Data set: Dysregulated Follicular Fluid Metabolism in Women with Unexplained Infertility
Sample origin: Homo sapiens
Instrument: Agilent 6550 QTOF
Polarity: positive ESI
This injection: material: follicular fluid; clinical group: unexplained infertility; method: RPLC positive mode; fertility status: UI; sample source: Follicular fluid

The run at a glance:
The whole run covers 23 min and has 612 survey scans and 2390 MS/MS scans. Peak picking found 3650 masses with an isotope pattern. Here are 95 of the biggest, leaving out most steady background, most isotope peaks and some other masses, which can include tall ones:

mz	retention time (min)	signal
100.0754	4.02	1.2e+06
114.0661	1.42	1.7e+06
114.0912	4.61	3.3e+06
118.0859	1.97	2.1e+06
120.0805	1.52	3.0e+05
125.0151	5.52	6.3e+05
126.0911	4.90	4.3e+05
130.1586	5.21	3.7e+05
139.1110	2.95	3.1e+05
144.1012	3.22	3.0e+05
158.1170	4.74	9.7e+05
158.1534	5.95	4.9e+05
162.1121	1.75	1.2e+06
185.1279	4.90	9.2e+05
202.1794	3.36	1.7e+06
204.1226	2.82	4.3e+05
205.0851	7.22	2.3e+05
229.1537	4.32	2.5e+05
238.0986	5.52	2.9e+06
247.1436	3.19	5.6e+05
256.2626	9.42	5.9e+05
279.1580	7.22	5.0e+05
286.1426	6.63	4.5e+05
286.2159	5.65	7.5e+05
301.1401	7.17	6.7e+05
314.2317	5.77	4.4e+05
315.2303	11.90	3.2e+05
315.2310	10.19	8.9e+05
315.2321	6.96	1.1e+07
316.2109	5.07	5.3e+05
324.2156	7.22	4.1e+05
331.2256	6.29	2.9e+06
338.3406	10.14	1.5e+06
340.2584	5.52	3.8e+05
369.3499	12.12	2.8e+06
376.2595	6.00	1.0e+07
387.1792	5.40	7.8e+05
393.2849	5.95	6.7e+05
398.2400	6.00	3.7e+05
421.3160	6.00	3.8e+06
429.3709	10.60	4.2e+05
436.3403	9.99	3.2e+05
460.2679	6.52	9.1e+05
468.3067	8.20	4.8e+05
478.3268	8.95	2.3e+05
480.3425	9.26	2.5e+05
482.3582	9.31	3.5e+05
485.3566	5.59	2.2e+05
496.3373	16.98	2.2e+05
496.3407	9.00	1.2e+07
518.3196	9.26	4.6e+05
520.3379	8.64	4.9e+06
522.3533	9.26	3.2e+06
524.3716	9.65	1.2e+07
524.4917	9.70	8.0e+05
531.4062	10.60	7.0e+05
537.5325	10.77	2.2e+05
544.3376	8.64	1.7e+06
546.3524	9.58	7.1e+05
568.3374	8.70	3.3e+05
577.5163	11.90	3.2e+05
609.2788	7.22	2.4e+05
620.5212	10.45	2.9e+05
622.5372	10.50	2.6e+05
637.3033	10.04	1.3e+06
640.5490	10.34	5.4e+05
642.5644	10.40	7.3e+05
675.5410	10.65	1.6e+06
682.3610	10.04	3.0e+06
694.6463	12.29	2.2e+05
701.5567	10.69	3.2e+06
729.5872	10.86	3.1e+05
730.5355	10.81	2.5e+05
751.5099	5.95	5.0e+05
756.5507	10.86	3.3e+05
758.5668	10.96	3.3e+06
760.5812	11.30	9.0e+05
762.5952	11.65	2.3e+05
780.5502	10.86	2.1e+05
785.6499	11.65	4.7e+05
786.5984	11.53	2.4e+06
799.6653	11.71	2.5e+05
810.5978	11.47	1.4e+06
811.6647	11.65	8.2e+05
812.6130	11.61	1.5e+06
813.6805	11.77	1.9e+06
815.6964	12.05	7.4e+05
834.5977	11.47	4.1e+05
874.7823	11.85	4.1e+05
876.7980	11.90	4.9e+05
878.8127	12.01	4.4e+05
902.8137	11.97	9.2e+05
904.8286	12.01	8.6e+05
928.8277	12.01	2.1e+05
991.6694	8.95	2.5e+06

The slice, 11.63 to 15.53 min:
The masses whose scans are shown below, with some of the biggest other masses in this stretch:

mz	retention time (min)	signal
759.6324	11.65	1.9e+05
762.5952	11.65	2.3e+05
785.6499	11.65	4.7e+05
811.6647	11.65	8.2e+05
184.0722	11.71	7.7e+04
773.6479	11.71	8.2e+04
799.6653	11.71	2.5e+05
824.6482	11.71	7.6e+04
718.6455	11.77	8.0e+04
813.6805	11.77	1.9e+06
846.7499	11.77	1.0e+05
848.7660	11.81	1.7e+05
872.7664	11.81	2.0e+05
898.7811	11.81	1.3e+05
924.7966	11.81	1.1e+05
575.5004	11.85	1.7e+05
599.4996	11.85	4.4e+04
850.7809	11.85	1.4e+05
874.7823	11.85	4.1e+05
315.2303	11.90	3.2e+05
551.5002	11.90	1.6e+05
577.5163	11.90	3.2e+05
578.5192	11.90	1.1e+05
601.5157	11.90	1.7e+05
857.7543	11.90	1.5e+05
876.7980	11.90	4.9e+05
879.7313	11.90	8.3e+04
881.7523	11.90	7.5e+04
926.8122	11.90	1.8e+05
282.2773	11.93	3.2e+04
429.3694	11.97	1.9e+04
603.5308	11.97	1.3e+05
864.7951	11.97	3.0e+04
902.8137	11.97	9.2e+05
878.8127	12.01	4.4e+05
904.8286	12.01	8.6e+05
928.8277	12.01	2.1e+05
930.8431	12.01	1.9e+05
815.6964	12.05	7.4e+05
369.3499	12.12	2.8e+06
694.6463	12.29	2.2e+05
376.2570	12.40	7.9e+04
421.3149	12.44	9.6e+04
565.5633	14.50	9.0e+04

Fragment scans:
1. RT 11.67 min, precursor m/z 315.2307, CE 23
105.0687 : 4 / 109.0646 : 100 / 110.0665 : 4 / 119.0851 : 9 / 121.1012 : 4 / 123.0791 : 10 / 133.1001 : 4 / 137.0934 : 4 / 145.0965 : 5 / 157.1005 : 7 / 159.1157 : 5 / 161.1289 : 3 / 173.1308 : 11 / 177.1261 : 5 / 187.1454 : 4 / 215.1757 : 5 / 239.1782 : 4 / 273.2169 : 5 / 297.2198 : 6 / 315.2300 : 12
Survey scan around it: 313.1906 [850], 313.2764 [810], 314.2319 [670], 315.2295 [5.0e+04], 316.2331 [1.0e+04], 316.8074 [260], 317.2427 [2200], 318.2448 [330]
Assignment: [M+H]+ of C21H30O2; best candidate, uncertain: progesterone, CC(=O)C1CCC2C3CCC4=CC(=O)CCC4(C)C3CCC12C. Likely class: Steroids and steroid derivatives.
Ranked candidates for C21H30O2 [M+H]+: progesterone, CC(=O)C1CCC2C3CCC4=CC(=O)CCC4(C)C3CCC12C: 58%; C=C1CCC(O)CC1=CC=C1CCCC2(C)C(C(C)=O)CCC12: 8%; CC(=O)C1CCC2C1CCC1(C)C2CCC2=CC(=O)CCC21C: 7%; CC(C)C12CCC3C(CCC4=CC(=O)CCC43C)C1CCC2=O: 4%; other: 23%
Peaks: 109.0646 C7H9O+; 119.0851 C9H11+; 123.0791 C8H11O+; 133.1001 C10H13+; 157.1005 C12H13+; 159.1157 C12H15+; 173.1308 C13H17+; 177.1261 C12H17O+; 239.1782 C18H23+ (loss of C3H8O2); 297.2198 C21H29O+ (loss of H2O); 315.2300 C21H31O2+ (precursor)

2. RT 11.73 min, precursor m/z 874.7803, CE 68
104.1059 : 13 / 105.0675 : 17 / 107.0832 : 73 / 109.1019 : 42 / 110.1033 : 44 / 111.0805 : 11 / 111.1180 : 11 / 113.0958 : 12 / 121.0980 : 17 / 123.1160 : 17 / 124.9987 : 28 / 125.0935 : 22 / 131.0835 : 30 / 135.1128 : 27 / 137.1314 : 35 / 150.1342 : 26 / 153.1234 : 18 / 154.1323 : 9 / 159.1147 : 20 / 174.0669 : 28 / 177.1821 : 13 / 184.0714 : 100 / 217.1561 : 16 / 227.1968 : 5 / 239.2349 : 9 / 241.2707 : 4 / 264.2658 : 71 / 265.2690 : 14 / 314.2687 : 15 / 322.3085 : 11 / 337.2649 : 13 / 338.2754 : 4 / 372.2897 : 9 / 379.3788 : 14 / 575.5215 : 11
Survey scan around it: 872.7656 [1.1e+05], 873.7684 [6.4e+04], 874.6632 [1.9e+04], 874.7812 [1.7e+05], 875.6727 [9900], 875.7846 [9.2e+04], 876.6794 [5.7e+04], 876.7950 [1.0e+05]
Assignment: Fragments with one fitting formula: 154.1323 C8H16N3+, 137.1314 C10H17+, 123.1160 C9H15+, 113.0958 C7H13O+, 111.0805 C7H11O+, 104.1059 C5H14NO+. No formula scored well. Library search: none.

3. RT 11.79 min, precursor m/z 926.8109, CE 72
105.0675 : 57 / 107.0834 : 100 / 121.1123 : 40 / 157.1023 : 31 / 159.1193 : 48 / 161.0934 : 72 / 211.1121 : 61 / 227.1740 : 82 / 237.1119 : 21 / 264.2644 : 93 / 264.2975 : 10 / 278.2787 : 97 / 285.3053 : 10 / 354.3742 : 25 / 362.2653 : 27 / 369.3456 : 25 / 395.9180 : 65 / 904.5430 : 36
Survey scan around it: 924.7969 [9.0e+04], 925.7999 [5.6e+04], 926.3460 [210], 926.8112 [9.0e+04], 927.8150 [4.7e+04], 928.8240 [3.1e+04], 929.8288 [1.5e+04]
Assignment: The ion is C59H108NO6+. This scan alone may not settle the call. Some main peaks are unassigned, so the spectrum may be mixed.

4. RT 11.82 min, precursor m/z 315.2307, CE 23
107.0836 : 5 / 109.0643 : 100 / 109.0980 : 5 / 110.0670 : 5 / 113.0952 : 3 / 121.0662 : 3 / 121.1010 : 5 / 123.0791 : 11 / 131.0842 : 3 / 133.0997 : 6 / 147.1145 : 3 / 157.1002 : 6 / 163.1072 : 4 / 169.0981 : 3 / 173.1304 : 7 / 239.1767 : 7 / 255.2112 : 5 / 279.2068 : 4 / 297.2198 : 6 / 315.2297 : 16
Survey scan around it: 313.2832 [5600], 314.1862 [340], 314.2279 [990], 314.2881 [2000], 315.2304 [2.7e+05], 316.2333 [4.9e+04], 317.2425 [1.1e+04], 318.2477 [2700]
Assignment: [M+H]+ of C21H30O2; best candidate, uncertain: progesterone, CC(=O)C1CCC2C3CCC4=CC(=O)CCC4(C)C3CCC12C. Likely class: Steroids and steroid derivatives.
Ranked candidates for C21H30O2 [M+H]+: progesterone, CC(=O)C1CCC2C3CCC4=CC(=O)CCC4(C)C3CCC12C: 58%; C=C1CCC(O)CC1=CC=C1CCCC2(C)C(C(C)=O)CCC12: 8%; CC(=O)C1CCC2C1CCC1(C)C2CCC2=CC(=O)CCC21C: 7%; CC(C)C12CCC3C(CCC4=CC(=O)CCC43C)C1CCC2=O: 4%; other: 23%
Peaks: 109.0643 C7H9O+; 121.1010 C9H13+; 123.0791 C8H11O+; 133.0997 C10H13+; 157.1002 C12H13+; 297.2198 C21H29O+ (loss of H2O); 315.2297 C21H31O2+ (precursor)

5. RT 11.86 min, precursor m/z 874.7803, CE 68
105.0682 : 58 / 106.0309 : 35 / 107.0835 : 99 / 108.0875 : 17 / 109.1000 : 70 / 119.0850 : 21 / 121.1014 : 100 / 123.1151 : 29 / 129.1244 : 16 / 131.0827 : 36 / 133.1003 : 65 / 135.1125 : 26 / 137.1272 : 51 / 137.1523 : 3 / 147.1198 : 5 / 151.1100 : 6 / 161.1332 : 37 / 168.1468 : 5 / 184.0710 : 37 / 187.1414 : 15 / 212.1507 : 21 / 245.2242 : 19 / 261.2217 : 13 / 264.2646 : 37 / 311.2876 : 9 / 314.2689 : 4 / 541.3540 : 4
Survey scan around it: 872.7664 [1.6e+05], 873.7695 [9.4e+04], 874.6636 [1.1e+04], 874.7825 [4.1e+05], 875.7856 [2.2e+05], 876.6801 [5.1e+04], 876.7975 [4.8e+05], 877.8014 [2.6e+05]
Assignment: Fragments with one fitting formula: 133.1003 C10H13+, 119.0850 C9H11+, 109.1000 C8H13+. No formula scored well. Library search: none.

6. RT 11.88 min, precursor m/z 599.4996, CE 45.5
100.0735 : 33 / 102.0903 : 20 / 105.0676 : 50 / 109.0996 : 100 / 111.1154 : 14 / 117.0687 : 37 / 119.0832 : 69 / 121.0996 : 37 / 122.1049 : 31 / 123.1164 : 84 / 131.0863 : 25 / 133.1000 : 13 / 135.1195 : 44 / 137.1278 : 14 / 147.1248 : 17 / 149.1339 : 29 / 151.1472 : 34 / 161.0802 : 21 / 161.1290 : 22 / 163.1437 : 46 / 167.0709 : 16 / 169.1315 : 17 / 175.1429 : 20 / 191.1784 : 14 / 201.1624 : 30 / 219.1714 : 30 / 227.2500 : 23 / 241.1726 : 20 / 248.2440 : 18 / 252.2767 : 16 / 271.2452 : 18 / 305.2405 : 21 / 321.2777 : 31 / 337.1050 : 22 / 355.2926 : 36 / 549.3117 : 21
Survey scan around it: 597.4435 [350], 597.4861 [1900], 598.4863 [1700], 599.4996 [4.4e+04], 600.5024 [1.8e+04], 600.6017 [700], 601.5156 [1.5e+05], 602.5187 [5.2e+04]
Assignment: Ion formula probably C37H68NaO4+. This ion alone may not settle the call.
Peaks: 109.0996 C8H13+; 111.1154 C8H15+; 117.0687 C9H9+; 121.0996 C9H13+; 123.1164 C9H15+; 133.1000 C10H13+; 151.1472 C11H19+; 161.0802 C7H13O4+; 191.1784 C14H23+; 201.1624 C15H21+; 219.1714 C13H24NaO+; 321.2777 C21H37O2+

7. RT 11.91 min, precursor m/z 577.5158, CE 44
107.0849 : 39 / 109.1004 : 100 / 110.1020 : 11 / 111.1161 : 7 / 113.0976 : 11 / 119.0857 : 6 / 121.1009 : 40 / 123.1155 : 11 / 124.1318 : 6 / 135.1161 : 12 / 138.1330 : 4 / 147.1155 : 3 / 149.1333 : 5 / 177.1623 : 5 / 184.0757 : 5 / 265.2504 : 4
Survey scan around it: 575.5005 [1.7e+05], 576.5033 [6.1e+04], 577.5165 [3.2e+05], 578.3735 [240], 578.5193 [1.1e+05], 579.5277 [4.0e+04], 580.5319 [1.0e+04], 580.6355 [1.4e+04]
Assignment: Ion formula probably C37H69O4+.
Peaks: 107.0849 C8H11+; 109.1004 C8H13+; 111.1161 C8H15+; 119.0857 C9H11+; 121.1009 C9H13+; 123.1155 C9H15+; 135.1161 C10H15+; 177.1623 C13H21+; 265.2504 C18H33O+

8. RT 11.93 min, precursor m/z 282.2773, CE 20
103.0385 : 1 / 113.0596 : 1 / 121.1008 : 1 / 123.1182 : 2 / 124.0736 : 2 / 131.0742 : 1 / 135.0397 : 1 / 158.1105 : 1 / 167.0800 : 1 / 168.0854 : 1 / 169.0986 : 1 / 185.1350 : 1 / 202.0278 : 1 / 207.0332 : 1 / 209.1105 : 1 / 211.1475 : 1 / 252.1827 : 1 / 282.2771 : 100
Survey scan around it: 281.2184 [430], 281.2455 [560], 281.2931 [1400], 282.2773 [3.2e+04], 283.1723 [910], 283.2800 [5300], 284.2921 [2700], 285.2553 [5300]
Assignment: Ion formula probably C18H36NO+.

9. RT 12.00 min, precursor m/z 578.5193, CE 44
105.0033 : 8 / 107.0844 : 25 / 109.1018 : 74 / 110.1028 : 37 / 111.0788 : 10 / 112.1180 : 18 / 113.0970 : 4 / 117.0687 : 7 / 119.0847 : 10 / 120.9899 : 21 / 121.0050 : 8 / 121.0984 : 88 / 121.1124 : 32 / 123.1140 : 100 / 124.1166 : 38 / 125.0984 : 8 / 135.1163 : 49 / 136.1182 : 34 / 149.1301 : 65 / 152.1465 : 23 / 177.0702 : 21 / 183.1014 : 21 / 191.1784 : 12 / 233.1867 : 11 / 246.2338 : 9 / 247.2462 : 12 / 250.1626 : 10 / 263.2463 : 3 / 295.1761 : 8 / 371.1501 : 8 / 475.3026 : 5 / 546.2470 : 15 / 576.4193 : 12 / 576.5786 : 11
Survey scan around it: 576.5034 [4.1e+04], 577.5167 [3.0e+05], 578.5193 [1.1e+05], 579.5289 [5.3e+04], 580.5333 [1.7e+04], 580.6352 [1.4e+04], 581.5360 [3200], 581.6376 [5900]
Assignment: The ion is C37H69O4+. The selected precursor is its M+1 isotope peak.

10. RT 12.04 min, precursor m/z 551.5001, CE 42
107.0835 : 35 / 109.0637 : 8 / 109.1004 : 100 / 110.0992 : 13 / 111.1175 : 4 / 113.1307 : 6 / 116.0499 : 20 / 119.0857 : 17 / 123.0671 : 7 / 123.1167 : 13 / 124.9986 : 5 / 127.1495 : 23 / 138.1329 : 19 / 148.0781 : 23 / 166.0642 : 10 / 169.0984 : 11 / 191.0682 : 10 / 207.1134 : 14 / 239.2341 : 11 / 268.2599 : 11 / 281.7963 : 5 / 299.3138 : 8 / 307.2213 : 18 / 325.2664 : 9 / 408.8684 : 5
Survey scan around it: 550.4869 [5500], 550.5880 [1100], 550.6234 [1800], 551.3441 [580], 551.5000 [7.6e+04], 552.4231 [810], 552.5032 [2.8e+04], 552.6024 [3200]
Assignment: Fragments with one fitting formula: 123.1167 C9H15+, 109.1004 C8H13+. No formula scored well. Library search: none.

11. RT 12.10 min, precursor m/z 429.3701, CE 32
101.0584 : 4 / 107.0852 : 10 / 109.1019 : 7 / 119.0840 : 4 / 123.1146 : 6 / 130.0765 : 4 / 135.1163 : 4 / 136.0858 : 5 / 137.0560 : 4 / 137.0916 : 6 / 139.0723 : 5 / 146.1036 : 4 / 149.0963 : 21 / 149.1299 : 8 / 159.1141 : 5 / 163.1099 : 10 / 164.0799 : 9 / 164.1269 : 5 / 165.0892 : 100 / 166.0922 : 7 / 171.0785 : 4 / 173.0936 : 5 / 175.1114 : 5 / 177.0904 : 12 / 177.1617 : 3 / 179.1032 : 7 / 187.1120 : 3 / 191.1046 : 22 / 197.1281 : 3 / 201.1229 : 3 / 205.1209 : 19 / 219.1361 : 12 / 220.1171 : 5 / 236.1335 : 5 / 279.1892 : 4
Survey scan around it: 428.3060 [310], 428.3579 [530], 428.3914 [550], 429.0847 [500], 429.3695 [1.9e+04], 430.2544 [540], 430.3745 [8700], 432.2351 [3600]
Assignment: Ion formula probably C29H49O2+. This spectrum alone may not be enough to confirm it.
Peaks: 107.0852 C8H11+; 163.1099 C11H15O+; 165.0892 C10H13O2+; 171.0785 C12H11O+; 175.1114 C12H15O+; 177.0904 C11H13O2+; 191.1046 C12H15O2+; 205.1209 C13H17O2+; 219.1361 C14H19O2+

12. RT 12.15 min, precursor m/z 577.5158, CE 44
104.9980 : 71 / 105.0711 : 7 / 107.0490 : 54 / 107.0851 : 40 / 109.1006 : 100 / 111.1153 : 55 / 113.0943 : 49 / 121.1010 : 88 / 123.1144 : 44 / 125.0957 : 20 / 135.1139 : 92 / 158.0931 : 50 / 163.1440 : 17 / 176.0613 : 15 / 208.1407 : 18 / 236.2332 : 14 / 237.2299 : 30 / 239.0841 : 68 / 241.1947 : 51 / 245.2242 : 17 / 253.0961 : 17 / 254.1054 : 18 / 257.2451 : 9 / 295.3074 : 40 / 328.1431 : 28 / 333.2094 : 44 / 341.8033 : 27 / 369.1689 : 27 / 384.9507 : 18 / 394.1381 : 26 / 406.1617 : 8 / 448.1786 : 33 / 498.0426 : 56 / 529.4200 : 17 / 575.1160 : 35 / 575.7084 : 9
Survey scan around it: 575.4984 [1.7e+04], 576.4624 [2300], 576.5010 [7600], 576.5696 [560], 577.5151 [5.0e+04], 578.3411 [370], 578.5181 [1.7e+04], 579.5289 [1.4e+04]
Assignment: Ion formula probably C37H69O4+.

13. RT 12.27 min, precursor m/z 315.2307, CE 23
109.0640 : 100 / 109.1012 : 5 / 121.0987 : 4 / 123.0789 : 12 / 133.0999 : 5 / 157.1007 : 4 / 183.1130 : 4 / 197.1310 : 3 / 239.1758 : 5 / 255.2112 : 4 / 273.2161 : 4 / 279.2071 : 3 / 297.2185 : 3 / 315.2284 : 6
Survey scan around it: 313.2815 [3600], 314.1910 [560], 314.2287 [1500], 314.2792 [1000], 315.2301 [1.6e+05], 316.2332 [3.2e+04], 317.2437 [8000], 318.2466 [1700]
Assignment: C21H31O2+; most likely C21H30O2 as [M+H]+. No structure assigned. This scan alone may not settle the call.
Peaks: 109.0640 C7H9O+; 109.1012 C8H13+; 123.0789 C8H11O+; 133.0999 C10H13+; 315.2284 C21H31O2+ (precursor)

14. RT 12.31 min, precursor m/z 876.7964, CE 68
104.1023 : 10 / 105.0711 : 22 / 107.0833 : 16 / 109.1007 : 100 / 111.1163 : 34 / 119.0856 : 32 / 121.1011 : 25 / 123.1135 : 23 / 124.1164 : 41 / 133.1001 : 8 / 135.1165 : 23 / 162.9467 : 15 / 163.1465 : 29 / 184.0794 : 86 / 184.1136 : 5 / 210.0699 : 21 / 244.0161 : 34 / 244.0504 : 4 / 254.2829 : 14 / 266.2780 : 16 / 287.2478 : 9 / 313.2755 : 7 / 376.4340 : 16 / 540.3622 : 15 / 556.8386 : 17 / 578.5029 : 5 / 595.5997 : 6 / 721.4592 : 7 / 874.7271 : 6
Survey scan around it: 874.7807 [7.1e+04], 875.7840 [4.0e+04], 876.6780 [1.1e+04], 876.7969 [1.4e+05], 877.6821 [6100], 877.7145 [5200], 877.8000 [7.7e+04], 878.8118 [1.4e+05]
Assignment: Ion formula probably C55H106NO6+.

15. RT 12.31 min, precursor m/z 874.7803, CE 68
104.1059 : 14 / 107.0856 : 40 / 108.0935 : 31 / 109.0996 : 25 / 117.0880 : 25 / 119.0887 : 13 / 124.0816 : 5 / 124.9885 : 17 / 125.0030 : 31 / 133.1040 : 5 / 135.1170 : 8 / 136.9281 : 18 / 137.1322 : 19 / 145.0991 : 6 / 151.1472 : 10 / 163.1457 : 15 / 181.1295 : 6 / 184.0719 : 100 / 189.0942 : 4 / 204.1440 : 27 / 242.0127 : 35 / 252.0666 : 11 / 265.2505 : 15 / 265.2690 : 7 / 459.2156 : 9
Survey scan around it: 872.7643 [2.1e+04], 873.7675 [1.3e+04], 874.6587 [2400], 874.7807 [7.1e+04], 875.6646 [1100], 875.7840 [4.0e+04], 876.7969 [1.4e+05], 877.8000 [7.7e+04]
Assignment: Fragments with one fitting formula: 151.1472 C11H19+, 137.1322 C10H17+, 107.0856 C8H11+, 104.1059 C5H14NO+. No formula scored well. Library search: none.

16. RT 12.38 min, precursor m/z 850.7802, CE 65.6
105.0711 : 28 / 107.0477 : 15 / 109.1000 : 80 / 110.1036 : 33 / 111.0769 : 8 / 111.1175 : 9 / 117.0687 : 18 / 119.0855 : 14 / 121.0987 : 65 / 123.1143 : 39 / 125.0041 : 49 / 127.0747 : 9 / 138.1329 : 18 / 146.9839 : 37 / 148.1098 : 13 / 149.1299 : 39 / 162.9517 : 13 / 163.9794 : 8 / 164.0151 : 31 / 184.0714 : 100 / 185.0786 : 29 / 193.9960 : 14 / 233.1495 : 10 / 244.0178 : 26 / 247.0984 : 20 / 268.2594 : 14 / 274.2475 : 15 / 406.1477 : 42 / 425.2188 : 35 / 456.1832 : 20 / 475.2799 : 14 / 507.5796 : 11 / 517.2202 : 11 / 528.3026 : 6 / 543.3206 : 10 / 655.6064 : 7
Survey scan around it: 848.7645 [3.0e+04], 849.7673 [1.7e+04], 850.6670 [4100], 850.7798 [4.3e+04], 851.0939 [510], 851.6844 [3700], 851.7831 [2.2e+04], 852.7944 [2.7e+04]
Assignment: Fragments with one fitting formula: 127.0747 C7H11O2+, 119.0855 C9H11+, 117.0687 C9H9+, 109.1000 C8H13+. No formula scored well. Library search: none.

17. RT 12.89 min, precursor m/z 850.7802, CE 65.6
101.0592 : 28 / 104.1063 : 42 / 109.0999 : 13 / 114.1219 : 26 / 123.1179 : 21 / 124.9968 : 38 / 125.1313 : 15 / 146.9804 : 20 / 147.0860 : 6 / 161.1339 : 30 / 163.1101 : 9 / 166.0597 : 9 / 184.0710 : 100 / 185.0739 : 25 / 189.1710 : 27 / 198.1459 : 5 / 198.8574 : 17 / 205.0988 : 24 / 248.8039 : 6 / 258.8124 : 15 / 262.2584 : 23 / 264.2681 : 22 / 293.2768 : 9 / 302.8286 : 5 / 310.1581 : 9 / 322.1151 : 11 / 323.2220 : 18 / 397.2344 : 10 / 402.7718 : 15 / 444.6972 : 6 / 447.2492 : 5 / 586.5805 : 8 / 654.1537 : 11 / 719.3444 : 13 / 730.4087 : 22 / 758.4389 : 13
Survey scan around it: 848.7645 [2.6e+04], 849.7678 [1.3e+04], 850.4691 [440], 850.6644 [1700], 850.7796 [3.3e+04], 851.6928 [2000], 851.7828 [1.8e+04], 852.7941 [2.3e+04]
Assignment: Fragments with one fitting formula: 125.1313 C9H17+, 109.0999 C8H13+, 104.1063 C5H14NO+, 101.0592 C5H9O2+. No formula scored well. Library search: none.

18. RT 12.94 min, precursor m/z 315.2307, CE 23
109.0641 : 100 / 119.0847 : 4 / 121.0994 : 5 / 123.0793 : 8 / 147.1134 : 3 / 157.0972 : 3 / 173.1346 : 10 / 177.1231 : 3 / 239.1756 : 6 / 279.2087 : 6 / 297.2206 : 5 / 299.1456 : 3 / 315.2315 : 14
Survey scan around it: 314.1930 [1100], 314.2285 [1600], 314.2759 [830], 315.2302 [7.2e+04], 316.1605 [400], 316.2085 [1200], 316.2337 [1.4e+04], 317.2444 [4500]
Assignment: Ion formula probably C21H31O2+. This scan alone may not settle the call.
Peaks: 109.0641 C7H9O+; 123.0793 C8H11O+; 279.2087 C21H27+ (loss of 2 H2O); 297.2206 C21H29O+ (loss of H2O); 315.2315 C21H31O2+ (precursor)

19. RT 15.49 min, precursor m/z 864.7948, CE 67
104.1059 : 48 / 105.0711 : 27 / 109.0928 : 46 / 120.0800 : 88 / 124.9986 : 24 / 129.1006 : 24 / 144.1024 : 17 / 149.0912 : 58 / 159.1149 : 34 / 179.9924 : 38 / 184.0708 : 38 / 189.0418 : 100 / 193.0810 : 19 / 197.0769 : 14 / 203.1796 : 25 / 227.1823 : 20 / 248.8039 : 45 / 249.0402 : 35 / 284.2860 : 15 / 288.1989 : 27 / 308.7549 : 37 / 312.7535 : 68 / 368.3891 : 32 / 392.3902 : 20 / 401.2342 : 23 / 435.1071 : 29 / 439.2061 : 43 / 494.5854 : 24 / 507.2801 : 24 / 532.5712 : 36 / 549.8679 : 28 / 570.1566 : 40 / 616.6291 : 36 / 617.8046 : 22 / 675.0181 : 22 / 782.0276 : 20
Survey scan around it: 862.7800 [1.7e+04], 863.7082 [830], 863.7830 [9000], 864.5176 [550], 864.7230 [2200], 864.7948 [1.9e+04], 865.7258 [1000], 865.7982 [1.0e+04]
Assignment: Fragments with one fitting formula: 149.0912 C5H13N2O3+, 120.0800 C8H10N+, 104.1059 C5H14NO+. No formula scored well. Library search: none.

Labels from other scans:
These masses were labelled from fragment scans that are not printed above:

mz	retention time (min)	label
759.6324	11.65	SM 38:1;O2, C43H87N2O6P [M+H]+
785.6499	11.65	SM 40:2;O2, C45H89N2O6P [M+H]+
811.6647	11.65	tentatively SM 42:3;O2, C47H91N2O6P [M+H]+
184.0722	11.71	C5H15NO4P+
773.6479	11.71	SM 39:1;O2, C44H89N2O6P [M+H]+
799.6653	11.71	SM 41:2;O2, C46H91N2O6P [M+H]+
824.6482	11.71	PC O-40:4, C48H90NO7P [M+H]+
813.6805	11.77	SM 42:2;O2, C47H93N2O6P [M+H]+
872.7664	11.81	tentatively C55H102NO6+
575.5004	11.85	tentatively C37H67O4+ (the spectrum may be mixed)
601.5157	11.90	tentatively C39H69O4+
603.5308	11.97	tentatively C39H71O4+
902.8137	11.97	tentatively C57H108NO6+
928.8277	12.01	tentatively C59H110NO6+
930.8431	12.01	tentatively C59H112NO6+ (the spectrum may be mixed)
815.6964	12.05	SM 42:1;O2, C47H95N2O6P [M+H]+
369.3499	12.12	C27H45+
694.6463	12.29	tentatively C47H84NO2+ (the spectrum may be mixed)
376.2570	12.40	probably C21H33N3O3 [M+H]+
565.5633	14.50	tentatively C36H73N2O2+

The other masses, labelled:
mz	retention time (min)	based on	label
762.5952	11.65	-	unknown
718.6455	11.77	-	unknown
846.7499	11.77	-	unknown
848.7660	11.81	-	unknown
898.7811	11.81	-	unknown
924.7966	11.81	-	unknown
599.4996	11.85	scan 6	tentatively C37H68NaO4+
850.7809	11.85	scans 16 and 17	unknown
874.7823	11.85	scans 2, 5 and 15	unknown
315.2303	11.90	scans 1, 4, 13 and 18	tentatively progesterone, C21H30O2 [M+H]+
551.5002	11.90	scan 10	unknown
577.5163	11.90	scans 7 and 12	tentatively C37H69O4+
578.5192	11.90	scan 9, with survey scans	probably an isotope peak of 577.5163
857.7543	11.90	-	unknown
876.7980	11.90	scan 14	tentatively C55H106NO6+
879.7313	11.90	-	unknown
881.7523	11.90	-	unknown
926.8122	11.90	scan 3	probably C59H108NO6+ (the spectrum may be mixed)
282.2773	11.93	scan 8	tentatively C18H36NO+
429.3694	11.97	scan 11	tentatively C29H49O2+
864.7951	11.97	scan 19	unknown
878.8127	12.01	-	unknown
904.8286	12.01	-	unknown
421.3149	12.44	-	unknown